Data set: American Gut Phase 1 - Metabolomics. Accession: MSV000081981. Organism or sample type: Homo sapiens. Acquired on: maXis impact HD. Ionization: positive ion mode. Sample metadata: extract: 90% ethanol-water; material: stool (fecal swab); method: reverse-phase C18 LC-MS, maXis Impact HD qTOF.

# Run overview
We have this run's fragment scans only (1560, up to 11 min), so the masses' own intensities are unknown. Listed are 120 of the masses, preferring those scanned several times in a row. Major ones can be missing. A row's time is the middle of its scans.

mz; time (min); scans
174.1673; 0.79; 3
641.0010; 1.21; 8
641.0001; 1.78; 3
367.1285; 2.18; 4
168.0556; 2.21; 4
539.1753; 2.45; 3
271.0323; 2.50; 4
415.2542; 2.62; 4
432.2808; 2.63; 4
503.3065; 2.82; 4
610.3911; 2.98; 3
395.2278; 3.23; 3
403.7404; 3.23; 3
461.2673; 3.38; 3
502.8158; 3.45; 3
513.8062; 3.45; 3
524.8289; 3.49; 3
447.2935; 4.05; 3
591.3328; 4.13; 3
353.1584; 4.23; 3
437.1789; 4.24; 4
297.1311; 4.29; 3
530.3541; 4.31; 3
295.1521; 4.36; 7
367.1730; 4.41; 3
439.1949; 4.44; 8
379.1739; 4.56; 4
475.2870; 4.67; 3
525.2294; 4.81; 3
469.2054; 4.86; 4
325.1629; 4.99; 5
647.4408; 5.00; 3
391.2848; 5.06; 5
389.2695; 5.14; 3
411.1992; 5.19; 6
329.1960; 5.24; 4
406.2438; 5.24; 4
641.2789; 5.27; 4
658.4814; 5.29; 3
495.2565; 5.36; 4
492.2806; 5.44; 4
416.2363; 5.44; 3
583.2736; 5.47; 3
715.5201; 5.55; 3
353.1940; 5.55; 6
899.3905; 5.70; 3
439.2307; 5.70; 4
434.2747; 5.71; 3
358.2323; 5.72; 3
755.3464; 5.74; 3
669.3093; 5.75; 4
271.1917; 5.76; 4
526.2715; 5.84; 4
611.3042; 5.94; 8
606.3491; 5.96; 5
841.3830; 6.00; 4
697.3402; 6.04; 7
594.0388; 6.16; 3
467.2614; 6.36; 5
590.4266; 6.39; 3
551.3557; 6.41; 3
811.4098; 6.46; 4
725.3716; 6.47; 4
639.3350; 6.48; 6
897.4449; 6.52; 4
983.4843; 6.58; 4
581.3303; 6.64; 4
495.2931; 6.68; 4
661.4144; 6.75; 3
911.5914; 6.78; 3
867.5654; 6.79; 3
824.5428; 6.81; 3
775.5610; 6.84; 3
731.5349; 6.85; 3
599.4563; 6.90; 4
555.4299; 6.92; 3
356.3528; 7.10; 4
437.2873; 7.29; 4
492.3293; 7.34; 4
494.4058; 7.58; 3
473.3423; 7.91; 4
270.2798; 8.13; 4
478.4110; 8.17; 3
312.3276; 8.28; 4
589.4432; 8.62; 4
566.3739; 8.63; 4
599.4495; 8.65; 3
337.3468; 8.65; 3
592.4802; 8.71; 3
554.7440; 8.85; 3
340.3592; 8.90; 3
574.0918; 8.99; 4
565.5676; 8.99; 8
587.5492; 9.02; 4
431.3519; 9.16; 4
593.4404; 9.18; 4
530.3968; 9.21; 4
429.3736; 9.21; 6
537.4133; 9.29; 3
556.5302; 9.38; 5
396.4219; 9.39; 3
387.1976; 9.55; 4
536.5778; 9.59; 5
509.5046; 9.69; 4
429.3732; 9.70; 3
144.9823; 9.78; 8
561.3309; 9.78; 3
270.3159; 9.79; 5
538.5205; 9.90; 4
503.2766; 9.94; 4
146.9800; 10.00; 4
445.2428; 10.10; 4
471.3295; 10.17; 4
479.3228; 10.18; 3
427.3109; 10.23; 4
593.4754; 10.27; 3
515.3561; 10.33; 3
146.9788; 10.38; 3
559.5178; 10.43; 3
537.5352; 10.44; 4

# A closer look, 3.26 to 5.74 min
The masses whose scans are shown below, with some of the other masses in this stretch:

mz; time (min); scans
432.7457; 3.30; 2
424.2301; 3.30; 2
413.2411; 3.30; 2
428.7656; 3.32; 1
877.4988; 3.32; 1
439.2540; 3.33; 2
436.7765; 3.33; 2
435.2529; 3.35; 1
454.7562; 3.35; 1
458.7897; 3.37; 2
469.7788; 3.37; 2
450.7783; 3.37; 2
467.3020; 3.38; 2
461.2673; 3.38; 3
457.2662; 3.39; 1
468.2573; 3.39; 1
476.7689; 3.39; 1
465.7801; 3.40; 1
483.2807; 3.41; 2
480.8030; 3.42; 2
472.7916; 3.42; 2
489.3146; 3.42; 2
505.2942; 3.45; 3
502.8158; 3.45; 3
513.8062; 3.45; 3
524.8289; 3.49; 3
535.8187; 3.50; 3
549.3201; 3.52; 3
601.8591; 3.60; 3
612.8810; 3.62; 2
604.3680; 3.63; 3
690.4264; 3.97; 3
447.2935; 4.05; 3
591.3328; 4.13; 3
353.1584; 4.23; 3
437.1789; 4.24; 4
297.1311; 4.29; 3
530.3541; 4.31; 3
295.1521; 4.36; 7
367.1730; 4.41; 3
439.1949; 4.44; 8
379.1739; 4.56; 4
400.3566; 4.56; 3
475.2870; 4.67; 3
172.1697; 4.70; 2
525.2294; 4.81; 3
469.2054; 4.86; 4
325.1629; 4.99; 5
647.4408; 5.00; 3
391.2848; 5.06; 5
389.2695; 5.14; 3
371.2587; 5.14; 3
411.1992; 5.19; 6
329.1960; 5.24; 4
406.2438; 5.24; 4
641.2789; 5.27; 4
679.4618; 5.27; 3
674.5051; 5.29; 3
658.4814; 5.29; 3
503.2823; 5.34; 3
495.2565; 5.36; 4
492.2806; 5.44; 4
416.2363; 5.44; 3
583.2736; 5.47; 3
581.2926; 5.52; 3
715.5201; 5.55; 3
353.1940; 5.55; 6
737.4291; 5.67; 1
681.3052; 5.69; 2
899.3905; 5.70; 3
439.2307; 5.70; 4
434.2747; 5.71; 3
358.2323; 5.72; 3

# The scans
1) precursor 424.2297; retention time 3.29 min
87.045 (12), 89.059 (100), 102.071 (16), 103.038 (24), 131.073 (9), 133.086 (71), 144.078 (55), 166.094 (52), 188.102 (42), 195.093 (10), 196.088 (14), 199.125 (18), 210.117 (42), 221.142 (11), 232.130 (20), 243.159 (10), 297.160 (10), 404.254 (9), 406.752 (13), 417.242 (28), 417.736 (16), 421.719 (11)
Small ions: 103.038 C4H7O3+, 89.059 C4H9O2+, 87.045 C4H7O2+. Commonly read as 89.059 (polyethylene glycol unit), though other structures fit.

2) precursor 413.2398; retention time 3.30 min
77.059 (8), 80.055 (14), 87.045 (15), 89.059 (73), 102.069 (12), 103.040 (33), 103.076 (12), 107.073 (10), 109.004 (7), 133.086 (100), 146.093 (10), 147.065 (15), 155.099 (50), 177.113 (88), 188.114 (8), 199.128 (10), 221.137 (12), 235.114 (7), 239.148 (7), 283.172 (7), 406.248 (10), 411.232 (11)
Probably not a sample metabolite as such: magnesium adduct ion, MgC15H39N3O6S+.

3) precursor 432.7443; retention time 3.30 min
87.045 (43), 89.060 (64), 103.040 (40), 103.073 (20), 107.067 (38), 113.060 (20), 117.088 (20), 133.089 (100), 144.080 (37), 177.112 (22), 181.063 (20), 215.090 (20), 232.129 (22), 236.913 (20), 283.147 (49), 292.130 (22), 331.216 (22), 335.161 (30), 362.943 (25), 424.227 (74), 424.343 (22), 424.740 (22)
Small ions: 144.080 C10H10N+, 113.060 C6H9O2+, 89.060 C4H9O2+. Commonly read as 89.060 (polyethylene glycol unit), though other structures fit.

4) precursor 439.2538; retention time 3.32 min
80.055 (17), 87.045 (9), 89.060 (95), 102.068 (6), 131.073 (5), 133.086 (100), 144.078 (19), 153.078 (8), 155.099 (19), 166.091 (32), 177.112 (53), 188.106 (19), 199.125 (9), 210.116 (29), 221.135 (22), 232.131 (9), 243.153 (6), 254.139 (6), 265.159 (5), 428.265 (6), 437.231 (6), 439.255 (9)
Ion formula probably C20H39O10+. This ion alone may not settle the call.
Peak assignments: 89.060 = C4H9O2+ | 177.112 = C8H17O4+ | 439.255 = C20H39O10+ (precursor)

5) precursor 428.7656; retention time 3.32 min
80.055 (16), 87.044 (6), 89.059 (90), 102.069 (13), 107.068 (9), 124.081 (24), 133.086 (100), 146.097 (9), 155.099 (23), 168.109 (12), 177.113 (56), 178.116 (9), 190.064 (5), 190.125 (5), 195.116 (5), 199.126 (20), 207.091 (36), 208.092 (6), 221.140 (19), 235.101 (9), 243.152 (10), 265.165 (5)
Small ions: 146.097 C10H12N+, 89.059 C4H9O2+, 87.044 C4H7O2+. Commonly read as 89.059 (polyethylene glycol unit), though other structures fit.

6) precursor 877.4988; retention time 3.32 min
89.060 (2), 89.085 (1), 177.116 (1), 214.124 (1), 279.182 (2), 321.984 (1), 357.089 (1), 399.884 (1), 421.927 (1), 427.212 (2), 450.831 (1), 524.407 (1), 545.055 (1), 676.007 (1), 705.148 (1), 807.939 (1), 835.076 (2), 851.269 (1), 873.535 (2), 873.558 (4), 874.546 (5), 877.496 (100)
Ion formula probably C38H78NaO20+. This ion alone may not settle the call.

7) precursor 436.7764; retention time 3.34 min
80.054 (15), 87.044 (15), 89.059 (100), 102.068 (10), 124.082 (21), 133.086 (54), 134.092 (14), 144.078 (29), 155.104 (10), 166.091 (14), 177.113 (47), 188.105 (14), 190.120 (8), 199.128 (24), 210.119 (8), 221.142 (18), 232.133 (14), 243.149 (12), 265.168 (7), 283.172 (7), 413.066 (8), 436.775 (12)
Small ions: 89.059 C4H9O2+, 87.044 C4H7O2+. Commonly read as 89.059 (polyethylene glycol unit), though other structures fit.

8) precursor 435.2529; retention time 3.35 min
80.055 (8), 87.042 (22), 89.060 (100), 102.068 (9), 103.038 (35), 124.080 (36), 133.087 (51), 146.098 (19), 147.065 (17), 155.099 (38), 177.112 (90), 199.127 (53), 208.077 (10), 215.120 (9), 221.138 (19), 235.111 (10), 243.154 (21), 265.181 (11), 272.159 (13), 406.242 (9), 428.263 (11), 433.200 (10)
Small ions: 103.038 C4H7O3+, 89.060 C4H9O2+. Commonly read as 89.060 (polyethylene glycol unit), though other structures fit.

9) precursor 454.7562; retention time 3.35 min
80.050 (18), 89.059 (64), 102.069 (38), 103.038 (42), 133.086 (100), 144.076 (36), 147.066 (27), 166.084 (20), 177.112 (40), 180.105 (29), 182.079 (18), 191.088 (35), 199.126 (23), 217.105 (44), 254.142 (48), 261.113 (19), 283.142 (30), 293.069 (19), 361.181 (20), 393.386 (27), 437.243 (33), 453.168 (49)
Small ions: 103.038 C4H7O3+, 89.059 C4H9O2+, 80.050 C5H6N+. Commonly read as 89.059 (polyethylene glycol unit), though other structures fit.

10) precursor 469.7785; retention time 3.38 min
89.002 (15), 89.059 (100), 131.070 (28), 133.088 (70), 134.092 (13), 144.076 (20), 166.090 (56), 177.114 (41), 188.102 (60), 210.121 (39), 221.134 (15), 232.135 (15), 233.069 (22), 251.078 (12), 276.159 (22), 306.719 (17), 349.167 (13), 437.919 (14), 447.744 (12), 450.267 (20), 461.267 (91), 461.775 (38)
Small ions: 144.076 C5H10N3O2+, 131.070 C6H11O3+, 89.059 C4H9O2+. Commonly read as 89.059 (polyethylene glycol unit), though other structures fit.

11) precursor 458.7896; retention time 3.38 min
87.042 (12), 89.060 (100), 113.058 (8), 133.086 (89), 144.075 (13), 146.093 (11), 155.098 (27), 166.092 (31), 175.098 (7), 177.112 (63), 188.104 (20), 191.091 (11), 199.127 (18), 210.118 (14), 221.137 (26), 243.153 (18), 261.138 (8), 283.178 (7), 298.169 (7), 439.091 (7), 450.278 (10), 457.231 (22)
Small ions: 89.060 C4H9O2+. Commonly read as 89.060 (polyethylene glycol unit), though other structures fit.

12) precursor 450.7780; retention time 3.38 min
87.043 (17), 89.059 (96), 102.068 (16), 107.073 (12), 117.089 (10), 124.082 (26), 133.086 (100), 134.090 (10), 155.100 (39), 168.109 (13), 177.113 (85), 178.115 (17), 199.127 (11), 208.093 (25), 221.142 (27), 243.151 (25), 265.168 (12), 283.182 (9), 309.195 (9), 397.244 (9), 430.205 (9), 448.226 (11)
Small ions: 89.059 C4H9O2+, 87.043 C4H7O2+. Commonly read as 89.059 (polyethylene glycol unit), though other structures fit.

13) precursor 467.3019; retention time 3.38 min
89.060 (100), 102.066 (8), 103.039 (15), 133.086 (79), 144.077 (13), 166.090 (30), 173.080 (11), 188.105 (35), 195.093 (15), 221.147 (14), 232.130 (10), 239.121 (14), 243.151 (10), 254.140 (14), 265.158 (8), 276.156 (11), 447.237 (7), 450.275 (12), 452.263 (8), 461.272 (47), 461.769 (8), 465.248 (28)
Ion formula probably C26H43O7+. A better scan would help confirm this.
Peak assignments: 103.039 = C4H7O3+ | 173.080 = C8H13O4+

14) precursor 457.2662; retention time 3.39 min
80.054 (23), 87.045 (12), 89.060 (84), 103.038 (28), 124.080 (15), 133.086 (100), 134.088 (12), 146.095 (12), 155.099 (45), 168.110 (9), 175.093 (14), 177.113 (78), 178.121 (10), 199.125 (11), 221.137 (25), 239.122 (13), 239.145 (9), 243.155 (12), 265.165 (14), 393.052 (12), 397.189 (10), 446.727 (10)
Composition C20H41O11+; not identified further. A better scan would help confirm this.

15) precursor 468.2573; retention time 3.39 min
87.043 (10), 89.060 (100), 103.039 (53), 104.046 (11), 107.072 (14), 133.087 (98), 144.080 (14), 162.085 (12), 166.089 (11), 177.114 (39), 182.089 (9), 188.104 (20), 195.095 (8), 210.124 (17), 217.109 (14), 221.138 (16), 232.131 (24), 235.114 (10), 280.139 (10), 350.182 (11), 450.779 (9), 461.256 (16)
Small ions: 144.080 C10H10N+, 103.039 C4H7O3+, 89.060 C4H9O2+. Commonly read as 89.060 (polyethylene glycol unit), though other structures fit.

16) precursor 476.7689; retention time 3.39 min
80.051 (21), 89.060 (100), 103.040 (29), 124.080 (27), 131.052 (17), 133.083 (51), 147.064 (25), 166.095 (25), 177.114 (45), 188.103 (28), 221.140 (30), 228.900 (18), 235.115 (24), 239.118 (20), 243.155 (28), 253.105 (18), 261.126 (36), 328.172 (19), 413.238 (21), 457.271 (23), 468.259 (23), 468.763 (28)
Small ions: 103.040 C4H7O3+, 89.060 C4H9O2+. Commonly read as 89.060 (polyethylene glycol unit), though other structures fit.

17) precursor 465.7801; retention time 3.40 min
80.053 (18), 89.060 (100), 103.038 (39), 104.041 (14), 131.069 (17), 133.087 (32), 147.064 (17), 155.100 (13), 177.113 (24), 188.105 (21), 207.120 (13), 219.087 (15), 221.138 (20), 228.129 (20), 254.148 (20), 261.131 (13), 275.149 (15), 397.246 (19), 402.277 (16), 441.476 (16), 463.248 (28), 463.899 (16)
Small ions: 103.038 C4H7O3+, 89.060 C4H9O2+. Commonly read as 89.060 (polyethylene glycol unit), though other structures fit.

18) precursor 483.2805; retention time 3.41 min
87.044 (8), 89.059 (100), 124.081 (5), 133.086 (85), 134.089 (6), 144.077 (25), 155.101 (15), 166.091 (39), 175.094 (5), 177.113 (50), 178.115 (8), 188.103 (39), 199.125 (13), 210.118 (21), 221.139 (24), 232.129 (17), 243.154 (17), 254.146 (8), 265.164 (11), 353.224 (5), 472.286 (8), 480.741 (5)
Small ions: 89.059 C4H9O2+, 87.044 C4H7O2+. Commonly read as 89.059 (polyethylene glycol unit), though other structures fit.

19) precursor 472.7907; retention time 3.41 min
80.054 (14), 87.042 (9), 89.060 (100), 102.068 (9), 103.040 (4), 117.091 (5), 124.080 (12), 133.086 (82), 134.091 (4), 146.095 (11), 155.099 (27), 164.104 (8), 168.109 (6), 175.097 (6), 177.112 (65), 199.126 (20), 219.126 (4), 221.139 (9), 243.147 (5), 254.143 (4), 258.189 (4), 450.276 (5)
Small ions: 89.060 C4H9O2+. Commonly read as 89.060 (polyethylene glycol unit), though other structures fit.

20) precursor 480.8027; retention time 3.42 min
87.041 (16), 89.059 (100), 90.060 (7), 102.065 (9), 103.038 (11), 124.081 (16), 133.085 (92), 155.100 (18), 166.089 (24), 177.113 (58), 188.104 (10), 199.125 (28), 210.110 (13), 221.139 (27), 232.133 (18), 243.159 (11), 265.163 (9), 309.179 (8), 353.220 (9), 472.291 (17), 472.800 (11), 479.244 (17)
Small ions: 103.038 C4H7O3+, 102.065 C3H8N3O+, 89.059 C4H9O2+. Commonly read as 89.059 (polyethylene glycol unit), though other structures fit.

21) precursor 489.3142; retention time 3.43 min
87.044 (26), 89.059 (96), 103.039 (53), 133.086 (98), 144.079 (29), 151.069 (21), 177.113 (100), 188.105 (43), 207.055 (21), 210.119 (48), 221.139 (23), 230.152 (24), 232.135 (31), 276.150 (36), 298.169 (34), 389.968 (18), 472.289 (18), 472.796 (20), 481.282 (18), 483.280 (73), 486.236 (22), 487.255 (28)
Mass differences fit NH3 to 472.289. Small ions: 103.039 C4H7O3+, 89.059 C4H9O2+, 87.044 C4H7O2+. Commonly read as 89.059 (polyethylene glycol unit), though other structures fit.

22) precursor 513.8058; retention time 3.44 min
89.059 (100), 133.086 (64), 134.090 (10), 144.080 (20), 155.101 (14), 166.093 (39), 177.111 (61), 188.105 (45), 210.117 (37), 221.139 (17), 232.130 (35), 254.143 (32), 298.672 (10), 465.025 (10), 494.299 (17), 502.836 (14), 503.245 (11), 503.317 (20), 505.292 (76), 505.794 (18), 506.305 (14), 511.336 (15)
Small ions: 144.080 C10H10N+, 89.059 C4H9O2+. Commonly read as 89.059 (polyethylene glycol unit), though other structures fit.

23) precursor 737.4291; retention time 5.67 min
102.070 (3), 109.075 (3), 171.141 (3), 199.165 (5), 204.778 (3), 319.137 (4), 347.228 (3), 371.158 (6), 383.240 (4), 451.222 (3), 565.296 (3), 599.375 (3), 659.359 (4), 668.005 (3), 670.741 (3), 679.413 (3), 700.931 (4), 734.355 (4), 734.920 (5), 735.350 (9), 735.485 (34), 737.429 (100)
Ion formula probably C34H66NaO15+. This ion alone may not settle the call.

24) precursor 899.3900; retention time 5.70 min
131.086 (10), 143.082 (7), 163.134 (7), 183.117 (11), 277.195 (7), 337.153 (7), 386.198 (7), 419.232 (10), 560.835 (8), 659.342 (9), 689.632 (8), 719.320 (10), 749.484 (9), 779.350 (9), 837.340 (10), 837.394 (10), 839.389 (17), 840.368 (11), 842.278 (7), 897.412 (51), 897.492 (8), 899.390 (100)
Ion formula probably C41H64NaO20+. A better scan would help confirm this.

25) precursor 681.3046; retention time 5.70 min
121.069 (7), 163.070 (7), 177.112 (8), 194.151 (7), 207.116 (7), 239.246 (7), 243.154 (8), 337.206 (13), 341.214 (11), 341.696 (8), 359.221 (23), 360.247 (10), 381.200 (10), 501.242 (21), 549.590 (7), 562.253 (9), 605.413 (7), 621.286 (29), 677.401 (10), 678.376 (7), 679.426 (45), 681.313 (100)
Ion formula probably C32H50NaO14+. A better scan would help confirm this.

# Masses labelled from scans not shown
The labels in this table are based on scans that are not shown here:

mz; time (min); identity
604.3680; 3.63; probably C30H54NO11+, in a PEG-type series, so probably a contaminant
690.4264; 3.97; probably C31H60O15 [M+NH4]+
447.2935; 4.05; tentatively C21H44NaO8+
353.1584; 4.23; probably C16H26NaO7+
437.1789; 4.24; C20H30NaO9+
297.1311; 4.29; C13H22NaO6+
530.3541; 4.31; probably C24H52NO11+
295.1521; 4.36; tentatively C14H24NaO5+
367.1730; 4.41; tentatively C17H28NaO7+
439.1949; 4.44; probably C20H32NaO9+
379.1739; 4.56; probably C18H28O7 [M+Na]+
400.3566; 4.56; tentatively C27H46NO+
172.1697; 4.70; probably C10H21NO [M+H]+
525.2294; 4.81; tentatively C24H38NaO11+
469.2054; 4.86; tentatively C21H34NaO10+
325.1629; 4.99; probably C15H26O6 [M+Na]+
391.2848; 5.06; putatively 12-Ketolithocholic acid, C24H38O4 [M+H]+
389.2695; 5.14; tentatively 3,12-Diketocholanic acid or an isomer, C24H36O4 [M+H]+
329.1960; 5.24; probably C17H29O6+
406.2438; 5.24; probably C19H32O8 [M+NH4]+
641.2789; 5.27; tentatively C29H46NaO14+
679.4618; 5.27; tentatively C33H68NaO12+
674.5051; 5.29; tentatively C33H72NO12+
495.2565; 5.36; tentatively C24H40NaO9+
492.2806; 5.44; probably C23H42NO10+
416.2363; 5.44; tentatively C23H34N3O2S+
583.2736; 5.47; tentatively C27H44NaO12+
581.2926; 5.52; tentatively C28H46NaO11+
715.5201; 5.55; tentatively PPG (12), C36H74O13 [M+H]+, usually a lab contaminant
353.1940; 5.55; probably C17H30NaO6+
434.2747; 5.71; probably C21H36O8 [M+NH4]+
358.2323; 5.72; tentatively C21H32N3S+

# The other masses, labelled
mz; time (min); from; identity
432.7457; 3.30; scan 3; unassigned
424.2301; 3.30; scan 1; unassigned
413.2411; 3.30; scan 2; probably a magnesium adduct ion
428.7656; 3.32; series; likely a PEG-type polymer or detergent, in a series 44.026 Da apart in neutral mass
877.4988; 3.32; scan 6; tentatively C38H78NaO20+
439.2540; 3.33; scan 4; tentatively C20H39O10+, in a PEG-type series, so probably a contaminant
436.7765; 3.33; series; likely a PEG-type polymer or detergent, in a series 44.026 Da apart in neutral mass
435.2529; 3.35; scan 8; unassigned
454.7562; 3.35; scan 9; unassigned
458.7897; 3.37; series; likely a PEG-type polymer or detergent, in a series 44.026 Da apart in neutral mass
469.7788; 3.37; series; likely a PEG-type polymer or detergent, in a series 44.026 Da apart in neutral mass
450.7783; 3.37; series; likely a PEG-type polymer or detergent, in a series 44.026 Da apart in neutral mass
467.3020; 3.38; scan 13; tentatively C26H43O7+, in a PEG-type series, so probably a contaminant
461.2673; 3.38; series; likely a PEG-type polymer or detergent, in a series 44.026 Da apart in neutral mass
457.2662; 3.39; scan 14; probably C20H41O11+
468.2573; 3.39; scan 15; unassigned
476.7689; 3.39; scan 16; unassigned
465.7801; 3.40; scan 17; unassigned
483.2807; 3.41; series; likely a PEG-type polymer or detergent, in a series 44.026 Da apart in neutral mass
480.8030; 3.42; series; likely a PEG-type polymer or detergent, in a series 44.026 Da apart in neutral mass
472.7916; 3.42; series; likely a PEG-type polymer or detergent, in a series 44.026 Da apart in neutral mass
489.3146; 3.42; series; likely a PEG-type polymer or detergent, in a series 44.026 Da apart in neutral mass
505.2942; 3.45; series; likely a PEG-type polymer or detergent, in a series 44.026 Da apart in neutral mass
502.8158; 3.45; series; likely a PEG-type polymer or detergent, in a series 44.026 Da apart in neutral mass
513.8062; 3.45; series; likely a PEG-type polymer or detergent, in a series 44.026 Da apart in neutral mass
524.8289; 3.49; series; likely a PEG-type polymer or detergent, in a series 44.026 Da apart in neutral mass
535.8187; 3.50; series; likely a PEG-type polymer or detergent, in a series 44.026 Da apart in neutral mass
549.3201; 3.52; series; likely a PEG-type polymer or detergent, in a series 44.026 Da apart in neutral mass
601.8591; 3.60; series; likely a PEG-type polymer or detergent, in a series 44.026 Da apart in neutral mass
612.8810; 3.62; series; likely a PEG-type polymer or detergent, in a series 44.026 Da apart in neutral mass
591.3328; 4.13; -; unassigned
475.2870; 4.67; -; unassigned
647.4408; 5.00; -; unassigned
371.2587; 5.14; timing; probably [M+H-H2O]+ of the molecule that gives 389.2695 (tentatively 3,12-Diketocholanic acid or an isomer)
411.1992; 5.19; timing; probably [M+Na]+ of the molecule that gives 406.2438 (C19H32O8)
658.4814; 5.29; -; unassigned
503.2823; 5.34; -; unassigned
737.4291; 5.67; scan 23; tentatively C34H66NaO15+, in a PEG-type series, so probably a contaminant
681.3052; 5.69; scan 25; tentatively C32H50NaO14+
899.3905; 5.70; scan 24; tentatively C41H64NaO20+
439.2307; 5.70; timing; probably [M+Na]+ of the molecule that gives 434.2747 (C21H36O8)

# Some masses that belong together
- At 5.14 min, 2 masses probably come from one molecule, tentatively 3,12-Diketocholanic acid or an isomer (C24H36O4): 389.2695 [M+H]+ and 371.2587 [M+H-H2O]+.
- At 5.24 min, 2 masses probably come from one molecule, C19H32O8: 406.2438 [M+NH4]+ and 411.1992 [M+Na]+.
- At 5.71 min, 2 masses probably come from one molecule, C21H36O8: 434.2747 [M+NH4]+ and 439.2307 [M+Na]+.